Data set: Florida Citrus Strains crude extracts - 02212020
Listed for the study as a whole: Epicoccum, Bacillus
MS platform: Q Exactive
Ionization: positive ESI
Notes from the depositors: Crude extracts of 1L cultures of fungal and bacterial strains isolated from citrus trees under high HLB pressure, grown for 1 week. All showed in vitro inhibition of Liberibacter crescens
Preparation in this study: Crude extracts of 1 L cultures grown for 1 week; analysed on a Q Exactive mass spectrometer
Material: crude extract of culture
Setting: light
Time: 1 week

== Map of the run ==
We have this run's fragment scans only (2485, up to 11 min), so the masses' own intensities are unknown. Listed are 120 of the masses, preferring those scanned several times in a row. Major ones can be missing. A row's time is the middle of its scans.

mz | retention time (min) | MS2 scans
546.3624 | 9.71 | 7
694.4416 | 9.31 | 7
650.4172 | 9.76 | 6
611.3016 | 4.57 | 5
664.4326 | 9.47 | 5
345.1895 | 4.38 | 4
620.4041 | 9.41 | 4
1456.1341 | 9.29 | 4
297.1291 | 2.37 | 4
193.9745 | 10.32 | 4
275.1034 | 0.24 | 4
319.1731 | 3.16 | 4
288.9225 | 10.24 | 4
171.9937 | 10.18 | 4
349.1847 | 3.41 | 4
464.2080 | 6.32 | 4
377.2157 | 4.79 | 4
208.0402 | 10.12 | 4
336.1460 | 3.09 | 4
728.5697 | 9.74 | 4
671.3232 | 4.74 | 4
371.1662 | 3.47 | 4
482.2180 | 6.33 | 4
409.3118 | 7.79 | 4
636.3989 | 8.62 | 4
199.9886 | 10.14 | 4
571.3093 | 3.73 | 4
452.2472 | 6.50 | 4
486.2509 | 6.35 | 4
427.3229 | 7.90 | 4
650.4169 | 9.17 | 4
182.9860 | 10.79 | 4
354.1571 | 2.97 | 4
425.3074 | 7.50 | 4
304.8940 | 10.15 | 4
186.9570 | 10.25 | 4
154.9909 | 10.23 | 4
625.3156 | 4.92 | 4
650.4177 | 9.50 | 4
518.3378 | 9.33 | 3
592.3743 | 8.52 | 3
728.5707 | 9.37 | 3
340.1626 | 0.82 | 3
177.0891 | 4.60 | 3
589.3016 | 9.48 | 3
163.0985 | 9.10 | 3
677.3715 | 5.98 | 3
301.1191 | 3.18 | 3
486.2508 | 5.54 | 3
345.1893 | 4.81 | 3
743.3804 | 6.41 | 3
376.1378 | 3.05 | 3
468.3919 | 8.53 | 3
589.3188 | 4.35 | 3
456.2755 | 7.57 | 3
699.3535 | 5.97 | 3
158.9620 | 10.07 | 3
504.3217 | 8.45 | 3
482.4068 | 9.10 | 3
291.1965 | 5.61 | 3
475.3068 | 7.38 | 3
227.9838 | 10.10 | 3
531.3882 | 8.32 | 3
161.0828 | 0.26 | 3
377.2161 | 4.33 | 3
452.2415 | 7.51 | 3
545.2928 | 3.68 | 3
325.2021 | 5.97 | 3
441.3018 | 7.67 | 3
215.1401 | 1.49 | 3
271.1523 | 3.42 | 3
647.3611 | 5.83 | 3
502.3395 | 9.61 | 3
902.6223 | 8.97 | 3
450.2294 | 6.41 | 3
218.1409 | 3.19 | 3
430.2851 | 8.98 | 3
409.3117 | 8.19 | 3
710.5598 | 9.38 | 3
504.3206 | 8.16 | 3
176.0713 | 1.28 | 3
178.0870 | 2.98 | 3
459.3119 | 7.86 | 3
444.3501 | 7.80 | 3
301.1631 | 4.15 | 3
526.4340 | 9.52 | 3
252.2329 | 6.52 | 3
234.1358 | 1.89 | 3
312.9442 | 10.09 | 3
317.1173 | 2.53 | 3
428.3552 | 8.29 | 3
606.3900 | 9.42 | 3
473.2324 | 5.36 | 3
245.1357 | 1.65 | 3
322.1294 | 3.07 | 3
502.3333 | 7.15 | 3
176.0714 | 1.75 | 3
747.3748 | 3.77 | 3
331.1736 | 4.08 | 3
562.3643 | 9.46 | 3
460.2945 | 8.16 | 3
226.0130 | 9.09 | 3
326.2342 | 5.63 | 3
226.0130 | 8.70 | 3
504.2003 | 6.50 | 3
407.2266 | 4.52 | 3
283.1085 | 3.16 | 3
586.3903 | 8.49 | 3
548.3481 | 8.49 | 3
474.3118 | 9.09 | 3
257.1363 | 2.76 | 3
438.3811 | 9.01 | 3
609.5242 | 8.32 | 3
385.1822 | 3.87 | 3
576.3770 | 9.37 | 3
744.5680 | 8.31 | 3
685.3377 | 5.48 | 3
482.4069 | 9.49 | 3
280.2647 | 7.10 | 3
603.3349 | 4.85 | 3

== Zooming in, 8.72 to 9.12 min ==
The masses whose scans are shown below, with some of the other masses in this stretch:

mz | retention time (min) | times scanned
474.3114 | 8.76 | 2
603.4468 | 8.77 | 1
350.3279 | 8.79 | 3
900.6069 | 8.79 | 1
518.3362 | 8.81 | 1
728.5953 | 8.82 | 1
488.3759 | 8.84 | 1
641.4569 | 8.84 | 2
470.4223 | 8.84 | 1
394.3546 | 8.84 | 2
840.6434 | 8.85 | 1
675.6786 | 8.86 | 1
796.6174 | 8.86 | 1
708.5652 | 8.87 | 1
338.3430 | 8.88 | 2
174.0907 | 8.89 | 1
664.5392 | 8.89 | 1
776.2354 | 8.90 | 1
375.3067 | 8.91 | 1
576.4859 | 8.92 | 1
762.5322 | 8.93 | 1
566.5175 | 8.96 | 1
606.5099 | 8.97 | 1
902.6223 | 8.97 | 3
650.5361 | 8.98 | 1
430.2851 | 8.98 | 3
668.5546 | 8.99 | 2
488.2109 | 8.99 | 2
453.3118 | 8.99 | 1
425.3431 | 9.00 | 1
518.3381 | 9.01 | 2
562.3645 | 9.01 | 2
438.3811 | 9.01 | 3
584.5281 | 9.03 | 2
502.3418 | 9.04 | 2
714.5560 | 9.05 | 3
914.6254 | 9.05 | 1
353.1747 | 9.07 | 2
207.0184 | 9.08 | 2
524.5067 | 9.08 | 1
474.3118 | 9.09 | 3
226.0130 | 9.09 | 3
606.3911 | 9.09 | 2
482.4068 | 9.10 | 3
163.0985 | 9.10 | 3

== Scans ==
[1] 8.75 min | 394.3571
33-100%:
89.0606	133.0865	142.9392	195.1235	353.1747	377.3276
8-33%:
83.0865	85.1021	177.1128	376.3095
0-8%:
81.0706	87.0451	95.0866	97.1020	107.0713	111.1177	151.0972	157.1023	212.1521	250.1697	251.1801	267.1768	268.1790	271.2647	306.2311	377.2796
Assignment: Fragments with one fitting formula: 133.0865 C6H13O3+, 107.0713 C4H11O3+, 89.0606 C4H9O2+, 85.1021 C6H13+, 83.0865 C6H11+. Possible markers: 133.0865 (polyethylene glycol unit), 89.0606 (polyethylene glycol unit). No formula scored well. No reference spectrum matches.

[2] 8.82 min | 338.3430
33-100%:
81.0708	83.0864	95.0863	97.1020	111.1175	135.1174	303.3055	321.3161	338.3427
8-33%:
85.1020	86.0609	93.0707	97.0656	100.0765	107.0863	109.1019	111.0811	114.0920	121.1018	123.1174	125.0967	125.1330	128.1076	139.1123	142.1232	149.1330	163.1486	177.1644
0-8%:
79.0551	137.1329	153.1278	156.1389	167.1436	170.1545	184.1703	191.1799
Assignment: Composition C22H44NO+; not identified further. Class: Fatty Acyls. May be an in-source fragment.
Peak assignments: m/z 79.0551 C6H7+; m/z 81.0708 C6H9+; m/z 83.0864 C6H11+; m/z 85.1020 C6H13+; m/z 86.0609 C4H8NO+; m/z 93.0707 C7H9+; m/z 95.0863 C7H11+; m/z 97.0656 C6H9O+; m/z 97.1020 C7H13+; m/z 100.0765 C5H10NO+; m/z 107.0863 C8H11+; m/z 109.1019 C8H13+; m/z 111.0811 C7H11O+; m/z 111.1175 C8H15+; m/z 114.0920 C6H12NO+; m/z 121.1018 C9H13+; m/z 123.1174 C9H15+; m/z 125.0967 C8H13O+; m/z 125.1330 C9H17+; m/z 128.1076 C7H14NO+; m/z 135.1174 C10H15+; m/z 137.1329 C10H17+; m/z 139.1123 C9H15O+; m/z 142.1232 C8H16NO+; m/z 149.1330 C11H17+; m/z 153.1278 C10H17O+; m/z 156.1389 C9H18NO+; m/z 163.1486 C12H19+; m/z 167.1436 C11H19O+; m/z 170.1545 C10H20NO+; m/z 177.1644 C13H21+; m/z 184.1703 C11H22NO+; m/z 303.3055 C22H39+; m/z 321.3161 C22H41O+; m/z 338.3427 C22H44NO+ precursor

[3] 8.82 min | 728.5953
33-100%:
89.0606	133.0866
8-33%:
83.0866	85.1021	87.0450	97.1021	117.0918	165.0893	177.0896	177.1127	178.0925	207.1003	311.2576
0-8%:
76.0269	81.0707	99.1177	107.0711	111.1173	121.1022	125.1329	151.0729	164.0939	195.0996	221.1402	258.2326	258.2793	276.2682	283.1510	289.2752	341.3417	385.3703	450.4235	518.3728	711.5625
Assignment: C38H82NO11+; most likely C38H78O11 as [M+NH4]+. No structure assigned. Class: Organooxygen compounds.
Peak assignments: m/z 81.0707 C6H9+; m/z 83.0866 C6H11+; m/z 85.1021 C6H13+; m/z 87.0450 C4H7O2+; m/z 97.1021 C7H13+; m/z 107.0711 C4H11O3+; m/z 111.1173 C8H15+; m/z 117.0918 C6H13O2+; m/z 289.2752 C17H37O3+; m/z 385.3703 C24H49O3+
Chance of each structure for C38H78O11 [M+NH4]+: CCCCCCCCCCCCCCCCCCOCCOCCOCCOCCOCCOCCOCCOCCOCCOCCO (0.52); something else (0.48)

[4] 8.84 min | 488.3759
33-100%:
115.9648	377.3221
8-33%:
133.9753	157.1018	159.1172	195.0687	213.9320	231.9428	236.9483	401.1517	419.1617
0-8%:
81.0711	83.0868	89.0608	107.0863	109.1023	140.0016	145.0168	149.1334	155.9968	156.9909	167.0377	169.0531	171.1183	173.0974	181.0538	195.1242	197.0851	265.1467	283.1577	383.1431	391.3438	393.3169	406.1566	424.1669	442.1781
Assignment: Ion formula probably C30H50NO4+.
Peak assignments: m/z 83.0868 C6H11+; m/z 157.1018 C12H13+; m/z 159.1172 C12H15+; m/z 173.0974 C12H13O+; m/z 195.0687 C13H9NO+•; m/z 377.3221 C28H41+; m/z 393.3169 C28H41O+

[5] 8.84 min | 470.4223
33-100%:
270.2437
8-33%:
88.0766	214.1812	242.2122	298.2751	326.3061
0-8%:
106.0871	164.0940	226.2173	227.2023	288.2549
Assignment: Composition C28H56NO4+; not identified further. Class: Fatty Acyls.
Peak assignments: m/z 88.0766 C4H10NO+; m/z 106.0871 C4H12NO2+; m/z 214.1812 C12H24NO2+; m/z 227.2023 C14H27O2+; m/z 242.2122 C14H28NO2+; m/z 270.2437 C16H32NO2+; m/z 288.2549 C16H34NO3+; m/z 298.2751 C18H36NO2+; m/z 326.3061 C20H40NO2+

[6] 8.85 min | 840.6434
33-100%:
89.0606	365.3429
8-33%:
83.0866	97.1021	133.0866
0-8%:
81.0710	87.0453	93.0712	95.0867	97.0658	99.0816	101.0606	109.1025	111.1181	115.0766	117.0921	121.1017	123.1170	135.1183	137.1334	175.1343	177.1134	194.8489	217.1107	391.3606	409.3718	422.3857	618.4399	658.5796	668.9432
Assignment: Fragments with one fitting formula: 133.0866 C6H13O3+, 117.0921 C6H13O2+, 115.0766 C6H11O2+, 97.1021 C7H13+, 95.0867 C7H11+, 89.0606 C4H9O2+, 83.0866 C6H11+. Possible markers: 133.0866 (polyethylene glycol unit), 89.0606 (polyethylene glycol unit). No formula scored well. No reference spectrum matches.

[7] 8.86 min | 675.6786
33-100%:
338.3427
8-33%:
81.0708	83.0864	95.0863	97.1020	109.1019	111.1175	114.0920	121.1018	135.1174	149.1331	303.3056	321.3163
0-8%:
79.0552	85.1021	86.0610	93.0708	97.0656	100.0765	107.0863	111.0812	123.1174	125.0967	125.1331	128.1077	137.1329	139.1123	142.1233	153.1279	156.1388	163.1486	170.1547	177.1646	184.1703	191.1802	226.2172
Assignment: Composition C44H87N2O2+; not identified further. Class: Fatty Acyls.
Peak assignments: m/z 81.0708 C6H9+; m/z 83.0864 C6H11+; m/z 85.1021 C6H13+; m/z 93.0708 C7H9+; m/z 95.0863 C7H11+; m/z 97.0656 C6H9O+; m/z 97.1020 C7H13+; m/z 100.0765 C5H10NO+; m/z 107.0863 C8H11+; m/z 109.1019 C8H13+; m/z 111.0812 C7H11O+; m/z 111.1175 C8H15+; m/z 114.0920 C6H12NO+; m/z 121.1018 C9H13+; m/z 123.1174 C9H15+; m/z 125.0967 C8H13O+; m/z 125.1331 C9H17+; m/z 128.1077 C7H14NO+; m/z 135.1174 C10H15+; m/z 139.1123 C9H15O+; m/z 149.1331 C11H17+; m/z 163.1486 C12H19+; m/z 303.3056 C22H39+; m/z 321.3163 C22H41O+; m/z 338.3427 C22H44NO+

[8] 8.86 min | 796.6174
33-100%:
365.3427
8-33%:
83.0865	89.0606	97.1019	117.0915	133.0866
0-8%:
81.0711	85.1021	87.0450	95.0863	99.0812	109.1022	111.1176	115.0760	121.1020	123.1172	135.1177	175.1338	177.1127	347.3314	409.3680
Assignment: Ion formula probably C42H86NO12+.
Peak assignments: m/z 81.0711 C6H9+; m/z 83.0865 C6H11+; m/z 87.0450 C4H7O2+; m/z 95.0863 C7H11+; m/z 97.1019 C7H13+; m/z 115.0760 C6H11O2+; m/z 117.0915 C6H13O2+; m/z 175.1338 C9H19O3+; m/z 365.3427 C24H45O2+

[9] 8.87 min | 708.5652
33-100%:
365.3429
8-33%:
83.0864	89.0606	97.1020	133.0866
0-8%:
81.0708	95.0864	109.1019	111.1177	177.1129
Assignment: Tentative formulas, best first: C38H78NO10+, score 0.85. If right, neutral C38H74O10, [M+NH4]+. Assuming C38H78NO10+: fragments: 365.3429 C24H45O2+, 97.1020 C7H13+, 95.0864 C7H11+, 83.0864 C6H11+, 81.0708 C6H9+. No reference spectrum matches.

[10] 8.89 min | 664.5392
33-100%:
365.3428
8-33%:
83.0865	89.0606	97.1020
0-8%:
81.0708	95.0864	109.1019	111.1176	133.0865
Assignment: Tentative formulas, best first: C36H74NO9+, score 0.81. If right, neutral C36H70O9, [M+NH4]+. Assuming C36H74NO9+: fragment formulas: 365.3428 C24H45O2+, 97.1020 C7H13+, 83.0865 C6H11+. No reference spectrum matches.

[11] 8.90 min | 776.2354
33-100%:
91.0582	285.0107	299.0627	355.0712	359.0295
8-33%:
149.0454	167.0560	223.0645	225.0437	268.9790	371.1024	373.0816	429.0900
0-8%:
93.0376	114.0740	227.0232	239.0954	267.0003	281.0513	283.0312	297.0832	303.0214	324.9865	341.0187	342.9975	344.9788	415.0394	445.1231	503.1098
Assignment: Reads as siloxane background ion.

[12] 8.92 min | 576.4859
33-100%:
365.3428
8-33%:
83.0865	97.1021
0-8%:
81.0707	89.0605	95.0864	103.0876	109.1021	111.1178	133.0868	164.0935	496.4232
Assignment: Fragments with one fitting formula: 97.1021 C7H13+, 89.0605 C4H9O2+, 83.0865 C6H11+. No formula scored well. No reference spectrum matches.

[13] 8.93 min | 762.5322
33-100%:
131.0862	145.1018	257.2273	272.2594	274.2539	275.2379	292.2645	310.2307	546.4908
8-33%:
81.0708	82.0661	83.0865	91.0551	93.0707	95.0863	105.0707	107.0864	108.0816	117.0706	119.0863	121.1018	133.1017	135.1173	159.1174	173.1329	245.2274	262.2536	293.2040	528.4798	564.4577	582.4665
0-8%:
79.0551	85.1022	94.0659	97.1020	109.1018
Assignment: Fragments with one fitting formula: 173.1329 C13H17+, 159.1174 C12H15+, 145.1018 C11H13+, 135.1173 C10H15+, 133.1017 C10H13+, 131.0862 C10H11+, 121.1018 C9H13+, 119.0863 C9H11+, 117.0706 C9H9+, 109.1018 C8H13+, 108.0816 C7H10N+, 107.0864 C8H11+, 105.0707 C8H9+, 97.1020 C7H13+, 95.0863 C7H11+, 94.0659 C6H8N+, 93.0707 C7H9+, 91.0551 C7H7+, 85.1022 C6H13+, 83.0865 C6H11+, 82.0661 C5H8N+, 81.0708 C6H9+, 79.0551 C6H7+. Possible markers: 91.0551 (benzyl or tropylium). No formula scored well. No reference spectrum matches.

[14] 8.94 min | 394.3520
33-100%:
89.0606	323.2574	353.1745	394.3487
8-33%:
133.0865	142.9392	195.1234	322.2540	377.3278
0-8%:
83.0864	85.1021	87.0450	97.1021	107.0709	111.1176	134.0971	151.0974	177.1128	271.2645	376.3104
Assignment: Fragments with one fitting formula: 151.0974 C6H15O4+, 134.0971 C9H12N+, 133.0865 C6H13O3+, 107.0709 C4H11O3+, 89.0606 C4H9O2+, 85.1021 C6H13+. Possible markers: 133.0865 (polyethylene glycol unit), 89.0606 (polyethylene glycol unit). No formula scored well. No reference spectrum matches.

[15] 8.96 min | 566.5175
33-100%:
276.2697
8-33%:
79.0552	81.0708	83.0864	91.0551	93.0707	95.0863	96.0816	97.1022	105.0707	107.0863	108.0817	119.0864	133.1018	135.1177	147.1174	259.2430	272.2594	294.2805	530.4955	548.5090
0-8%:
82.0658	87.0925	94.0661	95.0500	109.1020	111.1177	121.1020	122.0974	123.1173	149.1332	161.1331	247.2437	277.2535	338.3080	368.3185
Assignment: C35H68NO4+; most likely C35H67NO4 as [M+H]+. No structure assigned. Class: Sphingolipids.
Peak assignments: m/z 79.0552 C6H7+; m/z 81.0708 C6H9+; m/z 82.0658 C5H8N+; m/z 83.0864 C6H11+; m/z 91.0551 C7H7+; m/z 93.0707 C7H9+; m/z 94.0661 C6H8N+; m/z 95.0863 C7H11+; m/z 96.0816 C6H10N+; m/z 97.1022 C7H13+; m/z 105.0707 C8H9+; m/z 107.0863 C8H11+; m/z 108.0817 C7H10N+; m/z 109.1020 C8H13+; m/z 119.0864 C9H11+; m/z 121.1020 C9H13+; m/z 133.1018 C10H13+; m/z 135.1177 C10H15+; m/z 147.1174 C11H15+; m/z 161.1331 C12H17+; m/z 259.2430 C19H31+; m/z 272.2594 C16H34NO2+; m/z 276.2697 C19H34N+; m/z 277.2535 C19H33O+; m/z 294.2805 C19H36NO+; m/z 368.3185 C22H42NO3+; m/z 530.4955 C35H64NO2+; m/z 548.5090 C35H66NO3+

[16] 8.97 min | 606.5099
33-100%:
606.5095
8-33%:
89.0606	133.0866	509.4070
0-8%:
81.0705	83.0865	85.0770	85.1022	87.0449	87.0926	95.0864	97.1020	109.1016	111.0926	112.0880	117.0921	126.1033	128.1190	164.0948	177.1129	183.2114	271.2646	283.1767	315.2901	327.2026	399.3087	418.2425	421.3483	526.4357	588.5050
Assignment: C35H69NNaO5+; most likely C35H69NO5 as [M+Na]+. No structure assigned. This ion alone may not settle the call.
Peak assignments: m/z 85.1022 C6H13+; m/z 97.1020 C7H13+; m/z 109.1016 C8H13+; m/z 117.0921 C6H13O2+; m/z 271.2646 C17H35O2+; m/z 315.2901 C19H39O3+; m/z 399.3087 C21H44NaO5+; m/z 606.5095 C35H69NNaO5+ precursor

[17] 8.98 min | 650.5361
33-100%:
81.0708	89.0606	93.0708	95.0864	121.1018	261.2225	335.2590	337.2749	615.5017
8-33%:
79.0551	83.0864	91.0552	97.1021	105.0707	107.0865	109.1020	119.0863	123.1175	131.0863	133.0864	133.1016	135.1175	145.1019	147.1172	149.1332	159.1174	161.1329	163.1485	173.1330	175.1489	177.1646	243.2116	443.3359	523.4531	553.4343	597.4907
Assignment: Ion formula probably C39H72NO6+. This spectrum alone may not be enough to confirm it.
Peak assignments: m/z 79.0551 C6H7+; m/z 81.0708 C6H9+; m/z 83.0864 C6H11+; m/z 91.0552 C7H7+; m/z 93.0708 C7H9+; m/z 95.0864 C7H11+; m/z 97.1021 C7H13+; m/z 105.0707 C8H9+; m/z 107.0865 C8H11+; m/z 109.1020 C8H13+; m/z 119.0863 C9H11+; m/z 121.1018 C9H13+; m/z 123.1175 C9H15+; m/z 131.0863 C10H11+; m/z 133.1016 C10H13+; m/z 135.1175 C10H15+; m/z 145.1019 C11H13+; m/z 147.1172 C11H15+; m/z 149.1332 C11H17+; m/z 159.1174 C12H15+; m/z 161.1329 C12H17+; m/z 163.1485 C12H19+; m/z 173.1330 C13H17+; m/z 175.1489 C13H19+; m/z 177.1646 C13H21+; m/z 243.2116 C18H27+; m/z 261.2225 C18H29O+; m/z 335.2590 C21H35O3+; m/z 337.2749 C21H37O3+; m/z 523.4531 C36H59O2+; m/z 597.4907 C39H65O4+; m/z 615.5017 C39H67O5+

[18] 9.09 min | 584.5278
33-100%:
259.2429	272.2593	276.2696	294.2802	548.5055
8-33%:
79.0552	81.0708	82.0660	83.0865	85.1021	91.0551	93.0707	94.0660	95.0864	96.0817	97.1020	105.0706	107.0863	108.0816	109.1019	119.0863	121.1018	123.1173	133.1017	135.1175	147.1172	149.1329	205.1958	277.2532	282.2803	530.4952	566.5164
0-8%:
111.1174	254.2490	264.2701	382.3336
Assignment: Comes out with scan 16, and together they fit one molecule, C35H69NO5, as [M+Na]+ there and [M+H]+ here. Tentatively the lipid Cer 35:1;O4 (C35H69NO5, [M+H]+).
Peak assignments: m/z 79.0552 C6H7+; m/z 81.0708 C6H9+; m/z 82.0660 C5H8N+; m/z 83.0865 C6H11+; m/z 85.1021 C6H13+; m/z 91.0551 C7H7+; m/z 93.0707 C7H9+; m/z 94.0660 C6H8N+; m/z 95.0864 C7H11+; m/z 96.0817 C6H10N+; m/z 97.1020 C7H13+; m/z 105.0706 C8H9+; m/z 107.0863 C8H11+; m/z 108.0816 C7H10N+; m/z 109.1019 C8H13+; m/z 111.1174 C8H15+; m/z 119.0863 C9H11+; m/z 121.1018 C9H13+; m/z 123.1173 C9H15+; m/z 133.1017 C10H13+; m/z 135.1175 C10H15+; m/z 147.1172 C11H15+; m/z 149.1329 C11H17+; m/z 205.1958 C15H25+; m/z 254.2490 C16H32NO+; m/z 259.2429 C19H31+; m/z 264.2701 C18H34N+; m/z 272.2593 C16H34NO2+; m/z 276.2696 C19H34N+; m/z 277.2532 C19H33O+; m/z 282.2803 C18H36NO+; m/z 294.2802 C19H36NO+; m/z 382.3336 C23H44NO3+; m/z 530.4952 C35H64NO2+; m/z 548.5055 C35H66NO3+; m/z 566.5164 C35H68NO4+

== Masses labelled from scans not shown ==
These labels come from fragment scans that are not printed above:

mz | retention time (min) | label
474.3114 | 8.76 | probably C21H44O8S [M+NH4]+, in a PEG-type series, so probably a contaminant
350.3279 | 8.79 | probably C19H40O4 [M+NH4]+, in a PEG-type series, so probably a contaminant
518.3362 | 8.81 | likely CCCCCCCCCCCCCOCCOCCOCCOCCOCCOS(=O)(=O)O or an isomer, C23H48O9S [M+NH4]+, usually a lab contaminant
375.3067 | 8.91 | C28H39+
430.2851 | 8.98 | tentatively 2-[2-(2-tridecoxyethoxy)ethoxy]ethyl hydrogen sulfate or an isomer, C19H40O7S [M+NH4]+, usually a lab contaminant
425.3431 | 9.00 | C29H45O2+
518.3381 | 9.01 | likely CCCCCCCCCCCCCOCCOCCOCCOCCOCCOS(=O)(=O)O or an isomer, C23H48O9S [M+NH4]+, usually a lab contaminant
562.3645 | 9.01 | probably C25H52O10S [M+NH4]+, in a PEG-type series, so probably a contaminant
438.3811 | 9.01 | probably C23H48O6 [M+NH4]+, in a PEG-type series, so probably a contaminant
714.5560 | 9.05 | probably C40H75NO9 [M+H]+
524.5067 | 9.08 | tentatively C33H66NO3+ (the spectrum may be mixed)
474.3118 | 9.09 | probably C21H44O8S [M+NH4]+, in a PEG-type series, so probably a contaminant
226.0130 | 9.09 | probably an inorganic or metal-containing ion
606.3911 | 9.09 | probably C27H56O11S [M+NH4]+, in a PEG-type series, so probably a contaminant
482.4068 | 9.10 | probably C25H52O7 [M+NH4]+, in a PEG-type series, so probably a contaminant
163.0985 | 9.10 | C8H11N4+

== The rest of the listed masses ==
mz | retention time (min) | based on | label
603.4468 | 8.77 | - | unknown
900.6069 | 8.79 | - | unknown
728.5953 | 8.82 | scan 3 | probably C38H78O11 [M+NH4]+
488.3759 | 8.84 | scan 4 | tentatively C30H50NO4+
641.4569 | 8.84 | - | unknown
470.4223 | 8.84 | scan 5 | C28H56NO4+
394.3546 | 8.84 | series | likely an ethoxylated polymer, one of a series with steps of C2H4O
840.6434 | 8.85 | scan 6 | unknown
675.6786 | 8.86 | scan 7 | C44H87N2O2+
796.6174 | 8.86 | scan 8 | tentatively C42H86NO12+
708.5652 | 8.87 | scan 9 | unknown
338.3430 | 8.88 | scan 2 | C22H44NO+
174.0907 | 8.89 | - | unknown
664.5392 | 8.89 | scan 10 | unknown
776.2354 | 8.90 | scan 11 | probably a siloxane background ion
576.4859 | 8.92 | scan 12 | unknown
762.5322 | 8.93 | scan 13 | unknown
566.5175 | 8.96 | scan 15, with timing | probably [M+H-H2O]+ of the molecule that gives 584.5281 (tentatively Cer 35:1;O4)
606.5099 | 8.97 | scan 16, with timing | probably [M+Na]+ of the molecule that gives 584.5281 (tentatively Cer 35:1;O4)
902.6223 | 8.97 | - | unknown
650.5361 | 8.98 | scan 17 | tentatively C39H72NO6+
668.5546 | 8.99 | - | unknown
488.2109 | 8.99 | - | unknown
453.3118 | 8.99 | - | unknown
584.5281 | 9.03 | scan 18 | tentatively Cer 35:1;O4, C35H69NO5 [M+H]+
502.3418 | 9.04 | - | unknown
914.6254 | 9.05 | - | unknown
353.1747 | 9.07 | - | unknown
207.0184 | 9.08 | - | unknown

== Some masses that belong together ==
- At 9.03 min, 3 masses probably come from one molecule, tentatively Cer 35:1;O4 (C35H69NO5): 584.5281 [M+H]+, 606.5099 [M+Na]+ and 566.5175 [M+H-H2O]+.